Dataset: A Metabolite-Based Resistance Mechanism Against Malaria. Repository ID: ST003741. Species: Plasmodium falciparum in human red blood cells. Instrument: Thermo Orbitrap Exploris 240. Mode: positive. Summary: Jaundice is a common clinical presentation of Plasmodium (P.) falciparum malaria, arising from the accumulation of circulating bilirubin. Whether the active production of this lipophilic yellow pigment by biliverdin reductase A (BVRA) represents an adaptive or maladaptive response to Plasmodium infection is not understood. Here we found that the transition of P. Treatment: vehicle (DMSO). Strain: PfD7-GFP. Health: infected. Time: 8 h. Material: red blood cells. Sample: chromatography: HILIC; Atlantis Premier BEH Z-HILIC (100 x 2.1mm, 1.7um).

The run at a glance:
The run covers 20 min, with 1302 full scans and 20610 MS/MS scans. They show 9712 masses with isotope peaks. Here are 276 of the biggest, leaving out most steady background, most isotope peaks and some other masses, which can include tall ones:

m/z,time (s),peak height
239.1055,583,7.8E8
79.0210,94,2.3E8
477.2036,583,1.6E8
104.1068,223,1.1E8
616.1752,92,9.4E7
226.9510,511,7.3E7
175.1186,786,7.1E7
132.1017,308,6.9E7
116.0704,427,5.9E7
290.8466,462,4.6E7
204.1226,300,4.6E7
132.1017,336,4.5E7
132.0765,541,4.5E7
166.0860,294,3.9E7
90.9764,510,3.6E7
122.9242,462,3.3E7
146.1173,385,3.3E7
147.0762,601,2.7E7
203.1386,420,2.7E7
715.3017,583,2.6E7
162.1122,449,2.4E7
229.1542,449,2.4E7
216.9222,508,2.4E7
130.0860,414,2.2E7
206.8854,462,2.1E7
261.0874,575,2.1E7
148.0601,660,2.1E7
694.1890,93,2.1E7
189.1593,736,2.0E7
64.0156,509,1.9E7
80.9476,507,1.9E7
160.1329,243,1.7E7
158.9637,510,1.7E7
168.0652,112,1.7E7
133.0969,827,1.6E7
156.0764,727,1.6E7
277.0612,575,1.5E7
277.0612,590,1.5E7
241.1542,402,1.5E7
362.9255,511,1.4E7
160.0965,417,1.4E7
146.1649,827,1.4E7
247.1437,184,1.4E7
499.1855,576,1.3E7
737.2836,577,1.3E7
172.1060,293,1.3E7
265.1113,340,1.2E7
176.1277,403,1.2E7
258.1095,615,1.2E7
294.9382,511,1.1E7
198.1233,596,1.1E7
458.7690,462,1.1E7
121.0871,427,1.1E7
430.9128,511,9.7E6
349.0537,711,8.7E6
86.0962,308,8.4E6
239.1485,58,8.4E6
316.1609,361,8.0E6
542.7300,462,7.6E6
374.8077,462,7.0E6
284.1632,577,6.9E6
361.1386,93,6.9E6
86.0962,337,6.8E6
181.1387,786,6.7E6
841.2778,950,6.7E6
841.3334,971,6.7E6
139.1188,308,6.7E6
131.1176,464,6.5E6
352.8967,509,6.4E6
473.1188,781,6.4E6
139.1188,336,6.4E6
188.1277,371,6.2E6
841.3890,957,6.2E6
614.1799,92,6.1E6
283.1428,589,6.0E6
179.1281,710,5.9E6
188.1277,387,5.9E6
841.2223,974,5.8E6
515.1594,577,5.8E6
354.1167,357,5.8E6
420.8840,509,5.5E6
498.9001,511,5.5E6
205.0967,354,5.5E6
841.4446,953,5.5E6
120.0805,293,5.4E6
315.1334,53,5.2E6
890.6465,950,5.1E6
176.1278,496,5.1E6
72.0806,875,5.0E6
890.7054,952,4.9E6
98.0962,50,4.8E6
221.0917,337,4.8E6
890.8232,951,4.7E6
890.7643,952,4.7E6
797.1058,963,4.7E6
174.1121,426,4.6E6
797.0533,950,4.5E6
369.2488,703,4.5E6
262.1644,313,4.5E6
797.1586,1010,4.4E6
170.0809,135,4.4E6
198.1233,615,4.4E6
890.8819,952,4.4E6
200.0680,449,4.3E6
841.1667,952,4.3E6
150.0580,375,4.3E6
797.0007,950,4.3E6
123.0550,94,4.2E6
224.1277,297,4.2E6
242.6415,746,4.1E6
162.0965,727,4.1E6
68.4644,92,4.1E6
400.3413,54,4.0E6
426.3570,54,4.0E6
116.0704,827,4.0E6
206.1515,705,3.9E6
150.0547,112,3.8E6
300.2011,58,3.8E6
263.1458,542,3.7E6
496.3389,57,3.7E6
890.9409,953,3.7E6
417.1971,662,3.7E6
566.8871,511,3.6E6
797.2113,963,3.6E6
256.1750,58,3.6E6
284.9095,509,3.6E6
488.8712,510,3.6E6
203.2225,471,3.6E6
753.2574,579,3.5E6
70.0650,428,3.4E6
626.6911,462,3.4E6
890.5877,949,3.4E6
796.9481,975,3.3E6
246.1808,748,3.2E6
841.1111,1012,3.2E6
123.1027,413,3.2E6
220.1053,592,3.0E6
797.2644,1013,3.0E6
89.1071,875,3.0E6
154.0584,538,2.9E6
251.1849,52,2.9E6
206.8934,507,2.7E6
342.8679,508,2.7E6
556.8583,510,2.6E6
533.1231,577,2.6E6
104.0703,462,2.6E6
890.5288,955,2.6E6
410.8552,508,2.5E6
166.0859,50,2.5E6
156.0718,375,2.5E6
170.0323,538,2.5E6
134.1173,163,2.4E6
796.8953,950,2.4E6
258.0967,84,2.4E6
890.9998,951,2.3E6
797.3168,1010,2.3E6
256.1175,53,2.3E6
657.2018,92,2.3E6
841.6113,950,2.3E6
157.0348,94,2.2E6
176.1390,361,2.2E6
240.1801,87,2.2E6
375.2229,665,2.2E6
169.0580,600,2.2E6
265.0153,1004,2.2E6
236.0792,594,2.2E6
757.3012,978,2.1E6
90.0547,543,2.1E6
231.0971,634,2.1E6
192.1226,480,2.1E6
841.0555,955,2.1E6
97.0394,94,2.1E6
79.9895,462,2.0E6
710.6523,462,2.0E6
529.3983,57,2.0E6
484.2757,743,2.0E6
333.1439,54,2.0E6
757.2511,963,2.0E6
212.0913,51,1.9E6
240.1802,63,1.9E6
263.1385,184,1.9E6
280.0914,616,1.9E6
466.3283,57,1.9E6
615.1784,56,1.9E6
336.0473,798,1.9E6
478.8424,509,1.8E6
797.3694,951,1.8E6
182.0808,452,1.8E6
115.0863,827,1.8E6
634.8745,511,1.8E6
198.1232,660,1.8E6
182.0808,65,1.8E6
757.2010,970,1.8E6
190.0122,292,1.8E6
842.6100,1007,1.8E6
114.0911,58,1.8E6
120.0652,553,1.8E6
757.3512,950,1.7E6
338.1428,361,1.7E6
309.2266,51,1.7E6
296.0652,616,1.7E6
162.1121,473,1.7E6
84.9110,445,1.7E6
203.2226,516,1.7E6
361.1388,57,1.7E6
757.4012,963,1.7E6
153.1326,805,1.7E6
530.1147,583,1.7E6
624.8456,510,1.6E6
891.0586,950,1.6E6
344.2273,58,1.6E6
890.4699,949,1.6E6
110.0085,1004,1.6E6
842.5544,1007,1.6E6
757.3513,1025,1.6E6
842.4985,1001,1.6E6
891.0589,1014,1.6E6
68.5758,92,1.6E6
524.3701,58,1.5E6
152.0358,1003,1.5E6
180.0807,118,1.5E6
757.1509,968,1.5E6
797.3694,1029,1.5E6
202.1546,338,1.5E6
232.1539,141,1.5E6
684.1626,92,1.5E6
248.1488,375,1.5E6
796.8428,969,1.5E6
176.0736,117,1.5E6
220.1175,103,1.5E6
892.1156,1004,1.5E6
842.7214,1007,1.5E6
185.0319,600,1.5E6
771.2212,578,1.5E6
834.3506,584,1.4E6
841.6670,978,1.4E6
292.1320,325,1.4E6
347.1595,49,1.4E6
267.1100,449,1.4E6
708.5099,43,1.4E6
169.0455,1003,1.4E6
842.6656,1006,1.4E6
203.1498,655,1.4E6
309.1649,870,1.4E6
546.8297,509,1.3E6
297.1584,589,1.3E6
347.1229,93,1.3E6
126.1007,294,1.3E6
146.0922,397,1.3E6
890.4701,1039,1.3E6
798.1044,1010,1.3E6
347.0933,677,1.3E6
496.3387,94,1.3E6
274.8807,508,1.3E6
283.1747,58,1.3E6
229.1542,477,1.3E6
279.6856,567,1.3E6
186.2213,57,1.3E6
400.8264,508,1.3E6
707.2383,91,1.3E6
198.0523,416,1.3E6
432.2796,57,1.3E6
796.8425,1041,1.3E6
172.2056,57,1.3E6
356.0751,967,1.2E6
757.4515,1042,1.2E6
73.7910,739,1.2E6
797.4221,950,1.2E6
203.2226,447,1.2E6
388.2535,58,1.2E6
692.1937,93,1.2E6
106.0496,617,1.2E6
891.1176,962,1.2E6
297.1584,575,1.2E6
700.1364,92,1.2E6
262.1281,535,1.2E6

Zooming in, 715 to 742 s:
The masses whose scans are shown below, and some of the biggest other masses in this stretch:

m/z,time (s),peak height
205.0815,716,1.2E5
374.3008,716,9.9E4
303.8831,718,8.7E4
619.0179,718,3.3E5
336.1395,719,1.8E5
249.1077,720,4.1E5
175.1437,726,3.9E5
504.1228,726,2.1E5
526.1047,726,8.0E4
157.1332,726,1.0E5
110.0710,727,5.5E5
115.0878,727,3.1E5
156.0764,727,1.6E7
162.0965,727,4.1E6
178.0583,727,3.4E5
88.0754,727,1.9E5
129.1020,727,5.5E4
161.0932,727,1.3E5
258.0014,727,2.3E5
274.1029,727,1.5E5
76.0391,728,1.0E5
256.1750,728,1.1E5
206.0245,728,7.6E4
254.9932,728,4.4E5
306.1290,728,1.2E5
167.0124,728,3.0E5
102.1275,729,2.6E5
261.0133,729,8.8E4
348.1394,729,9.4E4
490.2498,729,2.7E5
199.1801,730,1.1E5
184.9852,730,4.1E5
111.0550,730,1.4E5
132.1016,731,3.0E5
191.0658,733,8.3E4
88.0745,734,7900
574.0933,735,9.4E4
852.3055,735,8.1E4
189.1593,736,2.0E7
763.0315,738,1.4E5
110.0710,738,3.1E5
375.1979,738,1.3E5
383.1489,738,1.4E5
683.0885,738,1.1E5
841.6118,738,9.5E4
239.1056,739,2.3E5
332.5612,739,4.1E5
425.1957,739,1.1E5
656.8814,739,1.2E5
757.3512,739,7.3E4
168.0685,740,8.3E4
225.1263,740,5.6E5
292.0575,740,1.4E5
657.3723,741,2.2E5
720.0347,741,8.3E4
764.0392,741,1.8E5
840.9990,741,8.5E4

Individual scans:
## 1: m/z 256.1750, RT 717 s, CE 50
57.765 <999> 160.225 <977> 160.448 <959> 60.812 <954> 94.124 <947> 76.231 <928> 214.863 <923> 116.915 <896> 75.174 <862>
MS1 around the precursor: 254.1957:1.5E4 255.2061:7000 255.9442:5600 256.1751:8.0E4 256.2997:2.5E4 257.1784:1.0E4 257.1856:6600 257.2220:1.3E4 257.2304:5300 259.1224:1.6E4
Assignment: Ion formula probably C10H26NO6+. This ion alone may not settle the call. Much of the strong signal is not assigned to this ion.

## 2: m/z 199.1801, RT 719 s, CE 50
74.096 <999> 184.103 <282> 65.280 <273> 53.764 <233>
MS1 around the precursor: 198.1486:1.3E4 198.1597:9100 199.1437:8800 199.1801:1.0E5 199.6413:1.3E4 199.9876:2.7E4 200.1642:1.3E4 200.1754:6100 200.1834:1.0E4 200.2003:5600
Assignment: C11H23N2O+; most likely C11H22N2O as [M+H]+. No structure assigned. This scan alone may not settle the call.
Assigned peaks: m/z 74.096 C4H12N+
Structure candidates for C11H22N2O [M+H]+, most likely first: 0.18 3-cyclohexyl-1,1-diethylurea, CCN(CC)C(=O)NC1CCCCC1 | 0.82 other

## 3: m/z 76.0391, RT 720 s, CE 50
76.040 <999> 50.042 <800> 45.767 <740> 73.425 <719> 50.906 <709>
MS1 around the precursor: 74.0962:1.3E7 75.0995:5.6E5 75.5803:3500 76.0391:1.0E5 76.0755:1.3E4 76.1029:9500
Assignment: Ion formula probably C2H6NO2+. This scan alone may not settle the call. Much of the strong signal is not assigned to this ion.

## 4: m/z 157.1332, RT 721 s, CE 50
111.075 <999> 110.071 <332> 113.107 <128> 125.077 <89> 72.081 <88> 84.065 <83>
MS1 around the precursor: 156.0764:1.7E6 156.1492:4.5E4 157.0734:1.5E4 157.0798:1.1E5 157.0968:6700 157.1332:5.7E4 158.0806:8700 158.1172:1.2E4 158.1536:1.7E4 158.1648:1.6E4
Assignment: Ion formula probably C8H17N2O+. This scan alone may not settle the call. Much of the strong signal is not assigned to this ion. The spectrum may be mixed.

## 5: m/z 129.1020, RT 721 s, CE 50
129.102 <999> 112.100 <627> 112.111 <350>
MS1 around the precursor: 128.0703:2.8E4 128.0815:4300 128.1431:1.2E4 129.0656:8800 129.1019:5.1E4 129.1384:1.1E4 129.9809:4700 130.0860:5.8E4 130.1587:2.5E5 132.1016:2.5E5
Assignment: C6H13N2O+; most likely C6H12N2O as [M+H]+. No structure assigned.
Structure candidates for C6H12N2O [M+H]+, most likely first: 0.23 1-oxido-4-aza-1-azoniabicyclo[2.2.2]octane, [O-][N+]12CCN(CC1)CC2 | 0.77 other

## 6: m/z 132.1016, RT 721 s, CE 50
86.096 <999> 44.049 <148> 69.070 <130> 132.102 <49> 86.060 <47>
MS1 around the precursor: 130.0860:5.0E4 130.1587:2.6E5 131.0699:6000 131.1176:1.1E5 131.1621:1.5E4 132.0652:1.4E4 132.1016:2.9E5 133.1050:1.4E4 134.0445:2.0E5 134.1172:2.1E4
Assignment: [M+H]+ of C6H13NO2; probably Leucine, CC(C)CC(N)C(=O)O or a near isomer. Likely class: Carboxylic acids and derivatives.
Assigned peaks: m/z 44.049 C2H6N+ | m/z 69.070 C5H9+ | m/z 86.060 C4H8NO+ | m/z 86.096 C5H12N+ | m/z 132.102 C6H14NO2+ (precursor)

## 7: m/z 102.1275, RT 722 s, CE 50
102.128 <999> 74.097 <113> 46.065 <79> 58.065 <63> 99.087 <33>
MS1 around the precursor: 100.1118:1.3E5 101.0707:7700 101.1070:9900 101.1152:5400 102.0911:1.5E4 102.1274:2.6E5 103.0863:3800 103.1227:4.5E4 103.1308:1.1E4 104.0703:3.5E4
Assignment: Likely Triethylamine, CCN(CC)CC (C6H15N, [M+H]+). Likely class: Organonitrogen compounds.
Assigned peaks: m/z 46.065 C2H8N+ | m/z 58.065 C3H8N+ | m/z 74.097 C4H12N+ | m/z 102.128 C6H16N+ (precursor)
Structure candidates for C6H15N [M+H]+, most likely first: 0.71 Triethylamine, CCN(CC)CC | 0.29 other

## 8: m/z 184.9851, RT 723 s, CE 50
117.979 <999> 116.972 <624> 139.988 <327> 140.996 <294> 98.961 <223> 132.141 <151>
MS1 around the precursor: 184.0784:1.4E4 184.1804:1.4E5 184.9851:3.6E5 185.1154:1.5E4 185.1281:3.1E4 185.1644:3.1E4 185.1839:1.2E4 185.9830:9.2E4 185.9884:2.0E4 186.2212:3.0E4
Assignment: Likely inorganic or metal-containing ion.

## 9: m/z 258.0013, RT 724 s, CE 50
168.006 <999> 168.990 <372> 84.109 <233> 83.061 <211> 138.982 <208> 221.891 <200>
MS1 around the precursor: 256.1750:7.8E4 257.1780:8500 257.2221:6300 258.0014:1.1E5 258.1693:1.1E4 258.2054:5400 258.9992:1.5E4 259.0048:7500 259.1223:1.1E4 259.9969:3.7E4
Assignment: Candidate ion formulas, none certain: C6H13NO4PS2+, score 0.08.

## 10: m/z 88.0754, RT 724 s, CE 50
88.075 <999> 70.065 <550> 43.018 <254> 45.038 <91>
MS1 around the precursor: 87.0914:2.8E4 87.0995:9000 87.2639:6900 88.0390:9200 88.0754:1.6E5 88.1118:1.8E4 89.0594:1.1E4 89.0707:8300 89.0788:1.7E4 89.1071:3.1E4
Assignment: C4H10NO+; most likely C4H9NO as [M+H]+. No structure assigned.
Assigned peaks: m/z 43.018 C2H3O+ | m/z 70.065 C4H8N+ | m/z 88.075 C4H10NO+ (precursor)
Structure candidates for C4H9NO [M+H]+, most likely first: 0.11 3-aminobut-3-en-2-ol, C=C(N)C(C)O | 0.06 2-(1-Aziridinyl)ethanol, OCCN1CC1 | 0.04 (1-methylaziridin-2-yl)methanol, CN1CC1CO | 0.79 other

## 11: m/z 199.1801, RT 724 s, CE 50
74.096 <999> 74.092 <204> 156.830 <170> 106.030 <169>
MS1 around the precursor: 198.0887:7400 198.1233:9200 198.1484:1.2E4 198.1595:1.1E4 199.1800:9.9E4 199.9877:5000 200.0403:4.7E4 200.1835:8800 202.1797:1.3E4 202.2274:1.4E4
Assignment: C11H23N2O+; most likely C11H22N2O as [M+H]+. No structure assigned.
Assigned peaks: m/z 74.096 C4H12N+

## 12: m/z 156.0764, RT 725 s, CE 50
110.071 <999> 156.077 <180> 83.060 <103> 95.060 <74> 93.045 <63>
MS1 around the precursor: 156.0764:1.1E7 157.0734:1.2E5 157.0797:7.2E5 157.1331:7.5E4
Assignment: Level 2: histidine | C6H9N3O2 | [M+H]+ | NC(Cc1cnc[nH]1)C(=O)O.
Assigned peaks: m/z 83.060 C4H7N2+ (piece *Cc1cnc[nH]1) | m/z 93.045 C5H5N2+ | m/z 95.060 C5H7N2+ | m/z 110.071 C5H8N3+ histidine immonium | m/z 156.077 C6H10N3O2+ (precursor)

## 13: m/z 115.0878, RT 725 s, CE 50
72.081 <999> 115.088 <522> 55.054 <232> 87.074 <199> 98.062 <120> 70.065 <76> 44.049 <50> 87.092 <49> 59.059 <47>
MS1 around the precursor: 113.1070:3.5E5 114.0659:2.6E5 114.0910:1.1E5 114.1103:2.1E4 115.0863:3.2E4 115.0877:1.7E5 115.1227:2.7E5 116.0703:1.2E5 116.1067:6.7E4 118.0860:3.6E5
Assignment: By mass alone: 72.081 C4H10N+, 70.065 C4H8N+, 55.054 C4H7+. The spectrum may be mixed.

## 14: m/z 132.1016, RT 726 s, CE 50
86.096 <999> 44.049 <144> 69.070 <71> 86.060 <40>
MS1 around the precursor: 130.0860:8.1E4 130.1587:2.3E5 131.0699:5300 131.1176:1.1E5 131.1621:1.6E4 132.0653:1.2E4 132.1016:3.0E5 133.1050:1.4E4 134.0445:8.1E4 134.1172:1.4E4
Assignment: [M+H]+ of C6H13NO2; probably Leucine, CC(C)CC(N)C(=O)O or a near isomer.
Assigned peaks: m/z 44.049 C2H6N+ | m/z 69.070 C5H9+ | m/z 86.060 C4H8NO+ | m/z 86.096 C5H12N+

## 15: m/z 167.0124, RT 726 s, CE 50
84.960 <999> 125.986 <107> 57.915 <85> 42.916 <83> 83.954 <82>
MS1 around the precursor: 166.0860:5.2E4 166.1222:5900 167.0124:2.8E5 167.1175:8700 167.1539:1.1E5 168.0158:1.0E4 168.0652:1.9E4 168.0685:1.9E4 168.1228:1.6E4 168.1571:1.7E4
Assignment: Likely inorganic or metal-containing ion.

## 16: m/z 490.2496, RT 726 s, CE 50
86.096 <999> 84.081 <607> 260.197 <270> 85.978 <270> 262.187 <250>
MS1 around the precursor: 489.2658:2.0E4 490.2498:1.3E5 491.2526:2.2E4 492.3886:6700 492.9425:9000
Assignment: Ion formula probably C20H36N5O9+.
Assigned peaks: m/z 84.081 C5H10N+ | m/z 86.096 C5H12N+ | m/z 260.197 C12H26N3O3+ | m/z 262.187 C10H24N5O3+

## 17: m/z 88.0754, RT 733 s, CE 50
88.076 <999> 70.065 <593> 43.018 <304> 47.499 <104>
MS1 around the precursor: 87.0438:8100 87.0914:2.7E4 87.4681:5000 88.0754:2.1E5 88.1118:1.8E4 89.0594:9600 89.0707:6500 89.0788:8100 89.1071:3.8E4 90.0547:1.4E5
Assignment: C4H10NO+; most likely C4H9NO as [M+H]+. No structure assigned.
Assigned peaks: m/z 43.018 C2H3O+ | m/z 70.065 C4H8N+ | m/z 88.076 C4H10NO+ (precursor)
Structure candidates for C4H9NO [M+H]+, most likely first: 0.12 Dimethylacetamide, CC(=O)N(C)C | 0.07 3-aminobutan-2-one, CC(=O)C(C)N | 0.04 pyrrolidin-3-ol, OC1CCNC1 | 0.03 2-(1-Aziridinyl)ethanol, OCCN1CC1 | 0.74 other

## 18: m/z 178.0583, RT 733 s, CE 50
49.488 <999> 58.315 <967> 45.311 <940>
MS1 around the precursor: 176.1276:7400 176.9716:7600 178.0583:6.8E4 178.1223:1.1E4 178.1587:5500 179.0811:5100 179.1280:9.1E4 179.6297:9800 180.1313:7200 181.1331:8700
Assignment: Appears at about the same time as scan 12, and together they fit one molecule, C6H9N3O2, as [M+H]+ there and [M+Na]+ here. So this ion is probably C6H9N3NaO2+.

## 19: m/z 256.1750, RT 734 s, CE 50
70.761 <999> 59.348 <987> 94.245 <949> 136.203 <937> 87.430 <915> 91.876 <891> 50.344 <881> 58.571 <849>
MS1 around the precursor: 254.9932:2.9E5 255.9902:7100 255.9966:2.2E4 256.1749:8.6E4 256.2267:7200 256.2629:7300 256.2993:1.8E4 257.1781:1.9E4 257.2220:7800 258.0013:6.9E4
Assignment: Composition C10H26NO6+; not identified further. This ion alone may not settle the call. Much of the strong signal is not assigned to this ion.

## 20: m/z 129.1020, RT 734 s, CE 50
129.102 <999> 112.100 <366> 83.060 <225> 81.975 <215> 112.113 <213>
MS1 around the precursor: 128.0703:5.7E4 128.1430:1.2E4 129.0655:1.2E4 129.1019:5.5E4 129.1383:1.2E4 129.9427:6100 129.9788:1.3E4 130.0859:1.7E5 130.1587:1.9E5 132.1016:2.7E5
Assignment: C6H13N2O+; most likely C6H12N2O as [M+H]+. No structure assigned.
Assigned peaks: m/z 83.060 C4H7N2+ | m/z 129.102 C6H13N2O+ (precursor)
Structure candidates for C6H12N2O [M+H]+, most likely first: 0.10 N-(3,4,5,6-tetrahydro-2H-azepin-7-yl)hydroxylamine, ONC1=NCCCCC1 | 0.90 other

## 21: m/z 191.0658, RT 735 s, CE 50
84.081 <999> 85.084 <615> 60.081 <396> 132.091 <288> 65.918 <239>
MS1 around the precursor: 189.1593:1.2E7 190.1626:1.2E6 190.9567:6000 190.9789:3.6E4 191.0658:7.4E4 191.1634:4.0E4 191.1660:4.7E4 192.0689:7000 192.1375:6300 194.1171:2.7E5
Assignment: C6H11N2O5+; most likely C6H10N2O5 as [M+H]+. No structure assigned. The spectrum may be mixed.
Assigned peaks: m/z 60.081 C3H10N+ | m/z 84.081 C5H10N+
Structure candidates for C6H10N2O5 [M+H]+, most likely first: 0.46 Glycyl-dl-aspartic acid, NCC(=O)NC(CC(=O)O)C(=O)O | 0.54 other

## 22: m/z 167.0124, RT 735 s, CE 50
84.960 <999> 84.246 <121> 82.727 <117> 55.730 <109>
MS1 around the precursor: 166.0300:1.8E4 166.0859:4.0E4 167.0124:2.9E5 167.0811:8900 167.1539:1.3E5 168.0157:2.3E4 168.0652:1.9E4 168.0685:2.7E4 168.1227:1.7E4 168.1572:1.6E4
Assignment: Probably not a sample metabolite as such: calcium adduct ion, CaC5H7N2O2+. This scan alone may not settle the call.

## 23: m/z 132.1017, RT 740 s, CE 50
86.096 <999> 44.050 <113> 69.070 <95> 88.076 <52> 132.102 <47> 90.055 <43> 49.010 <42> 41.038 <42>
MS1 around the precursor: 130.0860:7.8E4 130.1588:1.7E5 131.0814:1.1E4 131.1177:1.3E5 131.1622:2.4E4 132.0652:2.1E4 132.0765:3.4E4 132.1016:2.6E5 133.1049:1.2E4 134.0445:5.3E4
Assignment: [M+H]+ of C6H13NO2; probably Leucine, CC(C)CC(N)C(=O)O or a near isomer. Likely class: Carboxylic acids and derivatives.
Assigned peaks: m/z 41.038 C3H5+ | m/z 44.050 C2H6N+ | m/z 69.070 C5H9+ | m/z 86.096 C5H12N+ | m/z 88.076 C4H10NO+ | m/z 90.055 C3H8NO2+ | m/z 132.102 C6H14NO2+ (precursor)

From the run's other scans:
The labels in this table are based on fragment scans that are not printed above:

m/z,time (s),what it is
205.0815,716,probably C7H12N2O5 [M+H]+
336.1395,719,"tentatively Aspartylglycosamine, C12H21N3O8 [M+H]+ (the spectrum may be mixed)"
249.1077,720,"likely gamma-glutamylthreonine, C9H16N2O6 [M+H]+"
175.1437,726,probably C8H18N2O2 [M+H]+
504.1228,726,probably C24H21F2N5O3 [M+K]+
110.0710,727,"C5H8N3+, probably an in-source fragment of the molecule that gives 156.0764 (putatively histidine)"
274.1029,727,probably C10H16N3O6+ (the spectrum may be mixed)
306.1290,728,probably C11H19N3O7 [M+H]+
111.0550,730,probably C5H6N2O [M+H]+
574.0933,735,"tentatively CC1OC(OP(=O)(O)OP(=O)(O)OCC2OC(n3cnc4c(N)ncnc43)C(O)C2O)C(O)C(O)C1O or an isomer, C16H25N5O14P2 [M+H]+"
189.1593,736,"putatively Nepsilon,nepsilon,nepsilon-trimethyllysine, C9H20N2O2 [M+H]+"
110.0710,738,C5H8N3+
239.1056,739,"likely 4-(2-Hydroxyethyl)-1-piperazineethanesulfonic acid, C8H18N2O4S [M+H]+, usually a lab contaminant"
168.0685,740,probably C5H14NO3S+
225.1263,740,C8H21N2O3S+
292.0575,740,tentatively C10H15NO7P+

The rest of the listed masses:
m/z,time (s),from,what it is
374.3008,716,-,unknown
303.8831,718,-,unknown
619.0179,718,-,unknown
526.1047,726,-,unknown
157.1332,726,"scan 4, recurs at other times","tentatively C8H17N2O+ (the spectrum may be mixed) (perhaps background, or a peak's tail)"
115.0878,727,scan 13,unknown
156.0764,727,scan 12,"putatively histidine, C6H9N3O2 [M+H]+"
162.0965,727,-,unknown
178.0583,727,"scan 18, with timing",probably [M+Na]+ of the molecule that gives 156.0764 (putatively histidine)
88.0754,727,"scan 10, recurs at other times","probably C4H9NO [M+H]+ (perhaps background, or a peak's tail)"
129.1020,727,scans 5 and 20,probably C6H12N2O [M+H]+
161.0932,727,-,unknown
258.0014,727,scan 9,unknown
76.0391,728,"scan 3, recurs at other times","tentatively C2H6NO2+ (the spectrum may be mixed) (perhaps background, or a peak's tail)"
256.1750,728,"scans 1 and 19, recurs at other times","tentatively C10H26NO6+ (the spectrum may be mixed) (perhaps background, or a peak's tail)"
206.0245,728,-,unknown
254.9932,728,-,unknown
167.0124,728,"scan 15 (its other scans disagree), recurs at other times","probably an inorganic or metal-containing ion (perhaps background, or a peak's tail)"
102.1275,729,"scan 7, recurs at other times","likely Triethylamine, C6H15N [M+H]+, usually a lab contaminant (perhaps background, or a peak's tail)"
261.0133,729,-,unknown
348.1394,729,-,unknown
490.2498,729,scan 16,tentatively C20H36N5O9+
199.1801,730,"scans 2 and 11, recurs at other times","probably C11H22N2O [M+H]+ (perhaps background, or a peak's tail)"
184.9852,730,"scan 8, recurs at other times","probably an inorganic or metal-containing ion (perhaps background, or a peak's tail)"
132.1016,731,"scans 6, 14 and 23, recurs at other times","likely Leucine or an isomer, C6H13NO2 [M+H]+ (perhaps background, or a peak's tail)"
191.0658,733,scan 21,probably C6H10N2O5 [M+H]+ (the spectrum may be mixed)
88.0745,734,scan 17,probably C4H9NO [M+H]+
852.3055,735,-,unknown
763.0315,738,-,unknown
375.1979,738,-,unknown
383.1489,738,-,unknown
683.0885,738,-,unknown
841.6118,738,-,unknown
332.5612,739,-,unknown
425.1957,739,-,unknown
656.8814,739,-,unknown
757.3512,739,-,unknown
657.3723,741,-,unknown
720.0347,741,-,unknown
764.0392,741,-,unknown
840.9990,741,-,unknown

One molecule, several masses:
- At 727 s, 3 masses probably come from one molecule, putatively histidine (C6H9N3O2): 156.0764 [M+H]+, 178.0583 [M+Na]+ and 110.0710 fragment.